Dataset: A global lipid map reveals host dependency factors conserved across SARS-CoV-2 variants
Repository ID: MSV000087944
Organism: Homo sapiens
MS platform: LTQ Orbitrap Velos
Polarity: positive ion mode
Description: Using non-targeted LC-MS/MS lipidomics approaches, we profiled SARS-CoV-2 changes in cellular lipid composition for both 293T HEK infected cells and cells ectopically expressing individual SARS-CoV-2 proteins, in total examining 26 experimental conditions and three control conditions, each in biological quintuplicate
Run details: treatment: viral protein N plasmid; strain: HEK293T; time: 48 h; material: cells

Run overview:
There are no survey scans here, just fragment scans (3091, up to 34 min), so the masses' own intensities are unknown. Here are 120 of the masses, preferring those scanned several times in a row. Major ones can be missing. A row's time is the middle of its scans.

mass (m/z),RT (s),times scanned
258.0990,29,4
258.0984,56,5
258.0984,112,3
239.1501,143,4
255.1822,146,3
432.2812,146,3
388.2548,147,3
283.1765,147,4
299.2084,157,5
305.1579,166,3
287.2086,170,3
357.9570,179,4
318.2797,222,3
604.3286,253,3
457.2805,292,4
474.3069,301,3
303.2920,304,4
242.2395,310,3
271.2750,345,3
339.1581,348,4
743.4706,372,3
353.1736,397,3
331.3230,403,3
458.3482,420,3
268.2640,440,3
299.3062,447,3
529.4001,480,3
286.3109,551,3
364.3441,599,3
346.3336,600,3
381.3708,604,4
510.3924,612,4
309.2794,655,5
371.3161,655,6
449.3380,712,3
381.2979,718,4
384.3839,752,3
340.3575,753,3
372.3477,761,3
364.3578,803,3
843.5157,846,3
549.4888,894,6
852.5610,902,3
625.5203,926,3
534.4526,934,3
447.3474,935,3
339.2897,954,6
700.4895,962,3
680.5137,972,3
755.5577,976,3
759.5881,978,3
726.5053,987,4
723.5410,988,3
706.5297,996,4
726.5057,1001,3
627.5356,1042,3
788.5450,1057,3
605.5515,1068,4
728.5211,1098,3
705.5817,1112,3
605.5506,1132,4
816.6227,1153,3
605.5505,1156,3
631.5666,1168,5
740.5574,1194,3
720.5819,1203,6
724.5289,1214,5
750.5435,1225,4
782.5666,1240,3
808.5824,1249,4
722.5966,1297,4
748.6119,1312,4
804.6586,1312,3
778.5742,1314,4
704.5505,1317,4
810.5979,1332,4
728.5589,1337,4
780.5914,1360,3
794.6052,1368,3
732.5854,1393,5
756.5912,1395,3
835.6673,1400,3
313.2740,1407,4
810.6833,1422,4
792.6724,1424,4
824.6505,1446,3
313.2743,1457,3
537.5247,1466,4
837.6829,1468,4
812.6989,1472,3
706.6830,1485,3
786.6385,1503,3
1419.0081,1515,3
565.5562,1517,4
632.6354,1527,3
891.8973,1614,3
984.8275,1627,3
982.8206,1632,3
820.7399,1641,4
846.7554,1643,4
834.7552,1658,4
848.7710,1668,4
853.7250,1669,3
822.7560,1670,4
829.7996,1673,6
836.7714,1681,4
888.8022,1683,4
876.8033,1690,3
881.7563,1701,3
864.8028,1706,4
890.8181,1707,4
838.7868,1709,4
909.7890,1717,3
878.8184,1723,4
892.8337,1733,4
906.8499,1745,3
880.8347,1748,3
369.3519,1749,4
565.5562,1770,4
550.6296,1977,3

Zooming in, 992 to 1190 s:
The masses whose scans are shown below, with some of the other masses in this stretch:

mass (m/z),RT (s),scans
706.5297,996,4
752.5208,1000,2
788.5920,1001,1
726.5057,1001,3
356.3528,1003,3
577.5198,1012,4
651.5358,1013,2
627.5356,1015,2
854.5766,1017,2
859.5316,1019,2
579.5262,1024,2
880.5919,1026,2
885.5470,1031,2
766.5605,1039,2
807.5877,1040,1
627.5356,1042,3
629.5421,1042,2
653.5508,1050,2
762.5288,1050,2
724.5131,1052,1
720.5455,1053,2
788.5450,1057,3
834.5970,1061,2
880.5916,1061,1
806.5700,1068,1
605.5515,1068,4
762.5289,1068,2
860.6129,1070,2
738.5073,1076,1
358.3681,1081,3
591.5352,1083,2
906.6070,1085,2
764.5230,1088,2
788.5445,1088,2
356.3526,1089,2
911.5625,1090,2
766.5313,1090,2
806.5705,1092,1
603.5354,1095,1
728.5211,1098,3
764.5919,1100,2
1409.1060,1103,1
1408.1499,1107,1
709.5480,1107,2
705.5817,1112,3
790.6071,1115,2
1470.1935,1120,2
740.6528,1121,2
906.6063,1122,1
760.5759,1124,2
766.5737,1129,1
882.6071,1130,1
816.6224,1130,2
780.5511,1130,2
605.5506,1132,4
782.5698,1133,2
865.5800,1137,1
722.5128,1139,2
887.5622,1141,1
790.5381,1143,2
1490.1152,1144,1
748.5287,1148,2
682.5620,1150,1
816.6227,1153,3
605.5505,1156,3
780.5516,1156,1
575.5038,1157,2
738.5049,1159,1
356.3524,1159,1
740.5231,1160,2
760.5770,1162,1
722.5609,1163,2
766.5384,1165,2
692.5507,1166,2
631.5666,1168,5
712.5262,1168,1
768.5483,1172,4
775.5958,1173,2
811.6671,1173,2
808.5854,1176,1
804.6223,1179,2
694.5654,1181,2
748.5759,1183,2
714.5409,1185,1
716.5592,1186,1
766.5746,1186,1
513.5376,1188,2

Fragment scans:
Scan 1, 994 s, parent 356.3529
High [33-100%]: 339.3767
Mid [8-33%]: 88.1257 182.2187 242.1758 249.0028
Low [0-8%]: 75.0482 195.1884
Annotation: Ion formula probably C22H46NO2+. Some main peaks are unassigned, so the spectrum may be mixed.

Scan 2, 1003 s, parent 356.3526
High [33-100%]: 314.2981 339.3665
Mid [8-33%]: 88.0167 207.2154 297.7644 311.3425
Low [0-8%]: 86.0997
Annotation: Composition C22H46NO2+; not identified further. Some main peaks are unassigned, so the spectrum may be mixed.

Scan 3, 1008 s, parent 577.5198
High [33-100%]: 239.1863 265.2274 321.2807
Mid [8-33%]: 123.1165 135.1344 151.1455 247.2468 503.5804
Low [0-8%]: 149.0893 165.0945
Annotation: Ion formula probably C37H69O4+. Some main peaks are unassigned, so the spectrum may be mixed.

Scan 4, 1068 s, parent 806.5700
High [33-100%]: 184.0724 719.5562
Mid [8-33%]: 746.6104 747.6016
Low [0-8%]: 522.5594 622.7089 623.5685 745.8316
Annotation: phosphatidylcholine; PC 38:6; C46H80NO8P; [M+H]+. Sum composition; the individual chains are not resolved.

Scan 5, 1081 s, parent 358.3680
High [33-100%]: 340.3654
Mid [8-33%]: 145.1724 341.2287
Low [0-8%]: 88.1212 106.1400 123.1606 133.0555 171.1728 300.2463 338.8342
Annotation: Ion formula probably C22H48NO2+. Some main peaks are unassigned, so the spectrum may be mixed.

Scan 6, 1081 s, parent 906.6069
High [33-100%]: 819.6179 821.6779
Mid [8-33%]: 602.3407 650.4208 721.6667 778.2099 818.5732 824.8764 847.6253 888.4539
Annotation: Ion formula probably C47H89NO13P+. A better scan would help confirm this.

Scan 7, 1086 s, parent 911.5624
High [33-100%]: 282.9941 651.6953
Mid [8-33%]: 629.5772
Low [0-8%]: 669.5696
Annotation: Ion formula probably C47H85NaO13P+. A better scan would help confirm this. Some main peaks are unassigned, so the spectrum may be mixed.

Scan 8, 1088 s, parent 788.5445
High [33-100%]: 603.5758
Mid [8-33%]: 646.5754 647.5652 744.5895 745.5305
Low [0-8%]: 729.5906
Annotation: Composition C42H79NO10P+; not identified further. A better scan would help confirm this.

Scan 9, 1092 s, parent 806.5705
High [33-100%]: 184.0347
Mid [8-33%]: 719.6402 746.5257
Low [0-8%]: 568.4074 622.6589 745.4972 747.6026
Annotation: Ion formula probably C46H81NO8P+.

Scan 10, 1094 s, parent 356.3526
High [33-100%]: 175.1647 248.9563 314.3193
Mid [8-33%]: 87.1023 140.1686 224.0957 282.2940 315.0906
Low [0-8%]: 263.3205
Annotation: Composition C22H46NO2+; not identified further. Some main peaks are unassigned, so the spectrum may be mixed.

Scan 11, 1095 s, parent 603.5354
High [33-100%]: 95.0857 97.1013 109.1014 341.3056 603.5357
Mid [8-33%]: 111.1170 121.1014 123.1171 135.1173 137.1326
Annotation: Likely formula C39H72O5 ([M+H-H2O]+, ion C39H71O4+). Likely class: Glycerolipids.
Peak formulas, by exact mass: 95.0857 = C7H11+ | 97.1013 = C7H13+ | 109.1014 = C8H13+ | 111.1170 = C8H15+ | 121.1014 = C9H13+ | 123.1171 = C9H15+ | 135.1173 = C10H15+ | 137.1326 = C10H17+ | 341.3056 = C21H41O3+ | 603.5357 = C39H71O4+ (precursor)

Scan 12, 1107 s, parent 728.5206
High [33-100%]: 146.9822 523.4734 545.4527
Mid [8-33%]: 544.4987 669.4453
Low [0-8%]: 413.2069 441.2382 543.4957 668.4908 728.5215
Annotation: Likely formula C38H76NO8P ([M+Na]+, ion C38H76NNaO8P+). Likely class: Glycerophospholipids.
Peak formulas, by exact mass: 146.9822 = C2H5NaO4P+ | 523.4734 = C33H63O4+ | 728.5215 = C38H76NNaO8P+ (precursor)

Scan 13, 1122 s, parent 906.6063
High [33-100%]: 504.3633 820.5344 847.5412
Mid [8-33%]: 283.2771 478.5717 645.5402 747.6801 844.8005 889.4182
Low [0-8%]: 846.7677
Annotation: Ion formula probably C47H89NO13P+. This ion alone may not settle the call.

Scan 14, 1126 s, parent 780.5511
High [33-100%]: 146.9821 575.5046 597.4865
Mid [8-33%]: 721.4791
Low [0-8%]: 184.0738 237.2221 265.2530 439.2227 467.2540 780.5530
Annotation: Likely formula C42H80NO8P ([M+Na]+, ion C42H80NNaO8P+).
Peak formulas, by exact mass: 146.9821 = C2H5NaO4P+ | 439.2227 = C21H37NaO6P+ | 575.5046 = C37H67O4+ | 721.4791 = C39H71NaO8P+ loss of C3H9N | 780.5530 = C42H80NNaO8P+ (precursor)

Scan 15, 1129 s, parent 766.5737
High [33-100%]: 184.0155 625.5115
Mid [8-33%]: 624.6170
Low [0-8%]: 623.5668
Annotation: Ion formula probably C44H81NO7P+. Likely class: Glycerophospholipids.
Peak formulas, by exact mass: 184.0155 = C7H7NO3P+

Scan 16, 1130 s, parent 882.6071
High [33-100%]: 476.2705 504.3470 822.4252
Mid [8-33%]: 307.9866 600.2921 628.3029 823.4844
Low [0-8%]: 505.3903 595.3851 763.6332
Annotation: Ion formula probably C45H89NO13P+. This ion alone may not settle the call. Some main peaks are unassigned, so the spectrum may be mixed.

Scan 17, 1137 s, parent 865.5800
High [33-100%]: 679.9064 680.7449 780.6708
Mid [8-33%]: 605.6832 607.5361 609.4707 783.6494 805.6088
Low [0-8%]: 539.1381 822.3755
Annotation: Ion formula probably C45H86O13P+. This ion alone may not settle the call. Some main peaks are unassigned, so the spectrum may be mixed.

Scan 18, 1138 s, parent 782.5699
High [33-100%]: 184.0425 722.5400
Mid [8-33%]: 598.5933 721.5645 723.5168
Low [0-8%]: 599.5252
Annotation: Ion formula probably C44H81NO8P+.

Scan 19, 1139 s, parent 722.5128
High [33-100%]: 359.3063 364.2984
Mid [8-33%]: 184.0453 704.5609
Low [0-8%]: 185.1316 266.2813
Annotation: Ion formula probably C41H73NO7P+. A better scan would help confirm this.
Peak formulas, by exact mass: 364.2984 = C19H43NO3P+

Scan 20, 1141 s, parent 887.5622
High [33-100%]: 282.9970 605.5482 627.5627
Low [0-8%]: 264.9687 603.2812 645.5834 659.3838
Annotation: Ion formula probably C45H85NaO13P+. A better scan would help confirm this.

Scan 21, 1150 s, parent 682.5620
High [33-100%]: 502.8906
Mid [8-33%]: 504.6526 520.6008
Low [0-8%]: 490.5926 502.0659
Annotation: Composition C40H76NO7+; not identified further. A better scan would help confirm this. Some main peaks are unassigned, so the spectrum may be mixed.

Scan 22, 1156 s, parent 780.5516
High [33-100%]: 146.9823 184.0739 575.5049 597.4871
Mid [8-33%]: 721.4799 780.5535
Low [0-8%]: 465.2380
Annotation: Likely formula C42H80NO8P ([M+Na]+, ion C42H80NNaO8P+).
Peak formulas, by exact mass: 146.9823 = C2H5NaO4P+ | 575.5049 = C37H67O4+ | 721.4799 = C39H71NaO8P+ loss of C3H9N | 780.5535 = C42H80NNaO8P+ (precursor)

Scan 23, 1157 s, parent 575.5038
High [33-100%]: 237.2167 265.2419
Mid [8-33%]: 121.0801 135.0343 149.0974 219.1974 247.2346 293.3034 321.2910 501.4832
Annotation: Ion formula probably C37H67O4+. A better scan would help confirm this. Some main peaks are unassigned, so the spectrum may be mixed.

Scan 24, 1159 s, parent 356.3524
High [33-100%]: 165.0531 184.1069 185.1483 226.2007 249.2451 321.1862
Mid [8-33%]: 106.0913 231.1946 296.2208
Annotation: Ion formula probably C22H46NO2+. Some main peaks are unassigned, so the spectrum may be mixed.

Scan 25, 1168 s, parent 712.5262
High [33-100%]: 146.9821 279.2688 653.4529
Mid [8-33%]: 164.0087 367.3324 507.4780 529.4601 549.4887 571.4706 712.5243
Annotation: Probably PC O-30:1, C38H76NO7P, as [M+Na]+.
Peak formulas, by exact mass: 146.9821 = C2H5NaO4P+ | 164.0087 = C2H8NNaO4P+ | 279.2688 = C19H35O+ | 507.4780 = C33H63O3+ | 529.4601 = C33H62NaO3+ | 549.4887 = C35H65O4+ | 653.4529 = C35H67NaO7P+ loss of C3H9N | 712.5243 = C38H76NNaO7P+ (precursor)

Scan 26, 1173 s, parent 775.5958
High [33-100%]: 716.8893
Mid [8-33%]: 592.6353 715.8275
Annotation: Ion formula probably C42H84N2O8P+. A better scan would help confirm this. Some main peaks are unassigned, so the spectrum may be mixed.

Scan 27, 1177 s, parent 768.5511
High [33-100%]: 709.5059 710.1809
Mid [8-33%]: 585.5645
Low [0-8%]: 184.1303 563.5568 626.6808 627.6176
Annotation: Ion formula probably C41H80NNaO8P+. A better scan would help confirm this.

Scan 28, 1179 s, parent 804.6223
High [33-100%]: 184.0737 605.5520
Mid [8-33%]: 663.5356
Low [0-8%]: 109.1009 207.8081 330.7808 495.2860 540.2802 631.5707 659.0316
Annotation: Fragments with one fitting formula: 109.1009 C8H13+.

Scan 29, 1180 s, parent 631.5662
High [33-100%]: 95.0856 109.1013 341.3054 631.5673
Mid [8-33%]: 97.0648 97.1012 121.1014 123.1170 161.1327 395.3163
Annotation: Likely formula C41H76O5 ([M+H-H2O]+, ion C41H75O4+). Likely class: Glycerolipids.
Peak formulas, by exact mass: 95.0856 = C7H11+ | 97.0648 = C6H9O+ | 97.1012 = C7H13+ | 109.1013 = C8H13+ | 121.1014 = C9H13+ | 123.1170 = C9H15+ | 161.1327 = C12H17+ | 341.3054 = C21H41O3+ | 395.3163 = C24H43O4+ | 631.5673 = C41H75O4+ (precursor)

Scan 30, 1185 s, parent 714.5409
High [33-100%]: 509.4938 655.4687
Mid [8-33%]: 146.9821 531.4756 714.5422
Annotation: Probably PC O-30:0, C38H78NO7P, as [M+Na]+.
Peak formulas, by exact mass: 146.9821 = C2H5NaO4P+ | 509.4938 = C33H65O3+ | 531.4756 = C33H64NaO3+ | 655.4687 = C35H69NaO7P+ loss of C3H9N | 714.5422 = C38H78NNaO7P+ (precursor)

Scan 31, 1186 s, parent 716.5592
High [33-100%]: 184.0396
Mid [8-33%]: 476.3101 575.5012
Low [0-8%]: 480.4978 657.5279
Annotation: Ion formula probably C40H79NO7P+.
Peak formulas, by exact mass: 184.0396 = C11H6NO2+

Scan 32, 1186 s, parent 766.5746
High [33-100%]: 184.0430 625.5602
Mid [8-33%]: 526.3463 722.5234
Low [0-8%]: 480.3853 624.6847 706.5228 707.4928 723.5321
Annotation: Ion formula probably C44H81NO7P+. A better scan would help confirm this.
Peak formulas, by exact mass: 722.5234 = C42H75O7P+• | 723.5321 = C42H76O7P+ loss of C2H5N

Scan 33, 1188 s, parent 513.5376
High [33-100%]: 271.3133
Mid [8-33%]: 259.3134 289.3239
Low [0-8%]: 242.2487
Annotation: Likely inorganic or metal-containing ion. A better scan would help confirm this.

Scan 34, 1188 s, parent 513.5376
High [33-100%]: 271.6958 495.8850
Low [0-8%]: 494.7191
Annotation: Likely inorganic or metal-containing ion.

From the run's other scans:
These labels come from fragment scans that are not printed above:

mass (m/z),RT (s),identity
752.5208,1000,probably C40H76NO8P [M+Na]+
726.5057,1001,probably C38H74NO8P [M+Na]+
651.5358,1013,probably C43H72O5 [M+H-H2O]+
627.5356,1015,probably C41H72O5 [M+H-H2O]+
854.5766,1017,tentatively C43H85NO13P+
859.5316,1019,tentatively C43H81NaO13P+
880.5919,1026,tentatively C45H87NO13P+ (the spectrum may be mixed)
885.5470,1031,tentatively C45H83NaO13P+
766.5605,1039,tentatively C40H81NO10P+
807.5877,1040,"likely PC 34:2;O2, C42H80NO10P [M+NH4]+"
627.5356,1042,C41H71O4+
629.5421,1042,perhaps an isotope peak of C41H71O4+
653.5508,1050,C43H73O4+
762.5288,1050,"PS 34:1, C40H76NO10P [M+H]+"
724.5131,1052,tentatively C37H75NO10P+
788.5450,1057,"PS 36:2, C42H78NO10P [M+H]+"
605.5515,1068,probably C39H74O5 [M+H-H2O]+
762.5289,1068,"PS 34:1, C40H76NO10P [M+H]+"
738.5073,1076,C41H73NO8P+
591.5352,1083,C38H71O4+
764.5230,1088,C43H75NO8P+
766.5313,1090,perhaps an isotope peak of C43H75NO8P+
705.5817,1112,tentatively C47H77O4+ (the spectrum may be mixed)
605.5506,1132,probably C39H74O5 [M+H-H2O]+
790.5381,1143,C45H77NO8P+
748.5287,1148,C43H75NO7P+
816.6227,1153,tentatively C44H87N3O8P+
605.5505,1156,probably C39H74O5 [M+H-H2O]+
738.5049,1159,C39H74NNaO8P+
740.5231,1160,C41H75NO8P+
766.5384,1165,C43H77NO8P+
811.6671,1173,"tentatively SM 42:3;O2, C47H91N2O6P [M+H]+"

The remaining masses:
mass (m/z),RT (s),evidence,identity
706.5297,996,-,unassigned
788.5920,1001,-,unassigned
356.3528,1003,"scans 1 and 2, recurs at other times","tentatively C22H46NO2+ (the spectrum may be mixed) (perhaps background, or a peak's tail)"
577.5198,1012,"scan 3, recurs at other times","tentatively C37H69O4+ (the spectrum may be mixed) (perhaps background, or a peak's tail)"
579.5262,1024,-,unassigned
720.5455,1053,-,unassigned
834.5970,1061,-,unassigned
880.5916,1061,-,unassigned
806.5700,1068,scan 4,"PC 38:6, C46H80NO8P [M+H]+"
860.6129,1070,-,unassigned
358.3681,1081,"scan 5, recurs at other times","tentatively C22H48NO2+ (the spectrum may be mixed) (perhaps background, or a peak's tail)"
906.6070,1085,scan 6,tentatively C47H89NO13P+
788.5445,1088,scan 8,probably C42H79NO10P+
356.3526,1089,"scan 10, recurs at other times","probably C22H46NO2+ (the spectrum may be mixed) (perhaps background, or a peak's tail)"
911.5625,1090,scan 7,tentatively C47H85NaO13P+ (the spectrum may be mixed)
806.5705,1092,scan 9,tentatively C46H81NO8P+
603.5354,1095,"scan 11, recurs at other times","probably C39H72O5 [M+H-H2O]+ (perhaps background, or a peak's tail)"
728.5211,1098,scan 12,probably C38H76NO8P [M+Na]+
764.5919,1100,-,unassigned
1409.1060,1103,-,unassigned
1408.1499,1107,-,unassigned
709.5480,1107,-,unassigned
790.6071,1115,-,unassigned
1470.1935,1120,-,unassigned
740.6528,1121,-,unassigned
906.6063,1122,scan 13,tentatively C47H89NO13P+
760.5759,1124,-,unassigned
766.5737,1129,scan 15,tentatively C44H81NO7P+
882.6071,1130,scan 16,tentatively C45H89NO13P+ (the spectrum may be mixed)
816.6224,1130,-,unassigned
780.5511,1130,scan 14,probably C42H80NO8P [M+Na]+
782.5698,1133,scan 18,tentatively C44H81NO8P+
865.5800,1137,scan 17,tentatively C45H86O13P+ (the spectrum may be mixed)
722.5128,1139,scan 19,tentatively C41H73NO7P+
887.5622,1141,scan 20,tentatively C45H85NaO13P+
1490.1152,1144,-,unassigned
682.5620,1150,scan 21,probably C40H76NO7+ (the spectrum may be mixed)
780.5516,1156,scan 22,probably C42H80NO8P [M+Na]+
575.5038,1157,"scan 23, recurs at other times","tentatively C37H67O4+ (the spectrum may be mixed) (perhaps background, or a peak's tail)"
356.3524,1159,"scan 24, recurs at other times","tentatively C22H46NO2+ (the spectrum may be mixed) (perhaps background, or a peak's tail)"
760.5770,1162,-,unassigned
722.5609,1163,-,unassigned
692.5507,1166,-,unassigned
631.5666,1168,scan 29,probably C41H76O5 [M+H-H2O]+
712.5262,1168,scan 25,"likely PC O-30:1, C38H76NO7P [M+Na]+"
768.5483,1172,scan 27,tentatively C41H80NNaO8P+
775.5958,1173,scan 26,tentatively C42H84N2O8P+ (the spectrum may be mixed)
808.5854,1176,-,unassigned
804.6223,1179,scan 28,unassigned
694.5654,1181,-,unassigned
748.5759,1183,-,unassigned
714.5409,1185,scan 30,"likely PC O-30:0, C38H78NO7P [M+Na]+"
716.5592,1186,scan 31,tentatively C40H79NO7P+
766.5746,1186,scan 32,tentatively C44H81NO7P+
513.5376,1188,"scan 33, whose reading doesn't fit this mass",unassigned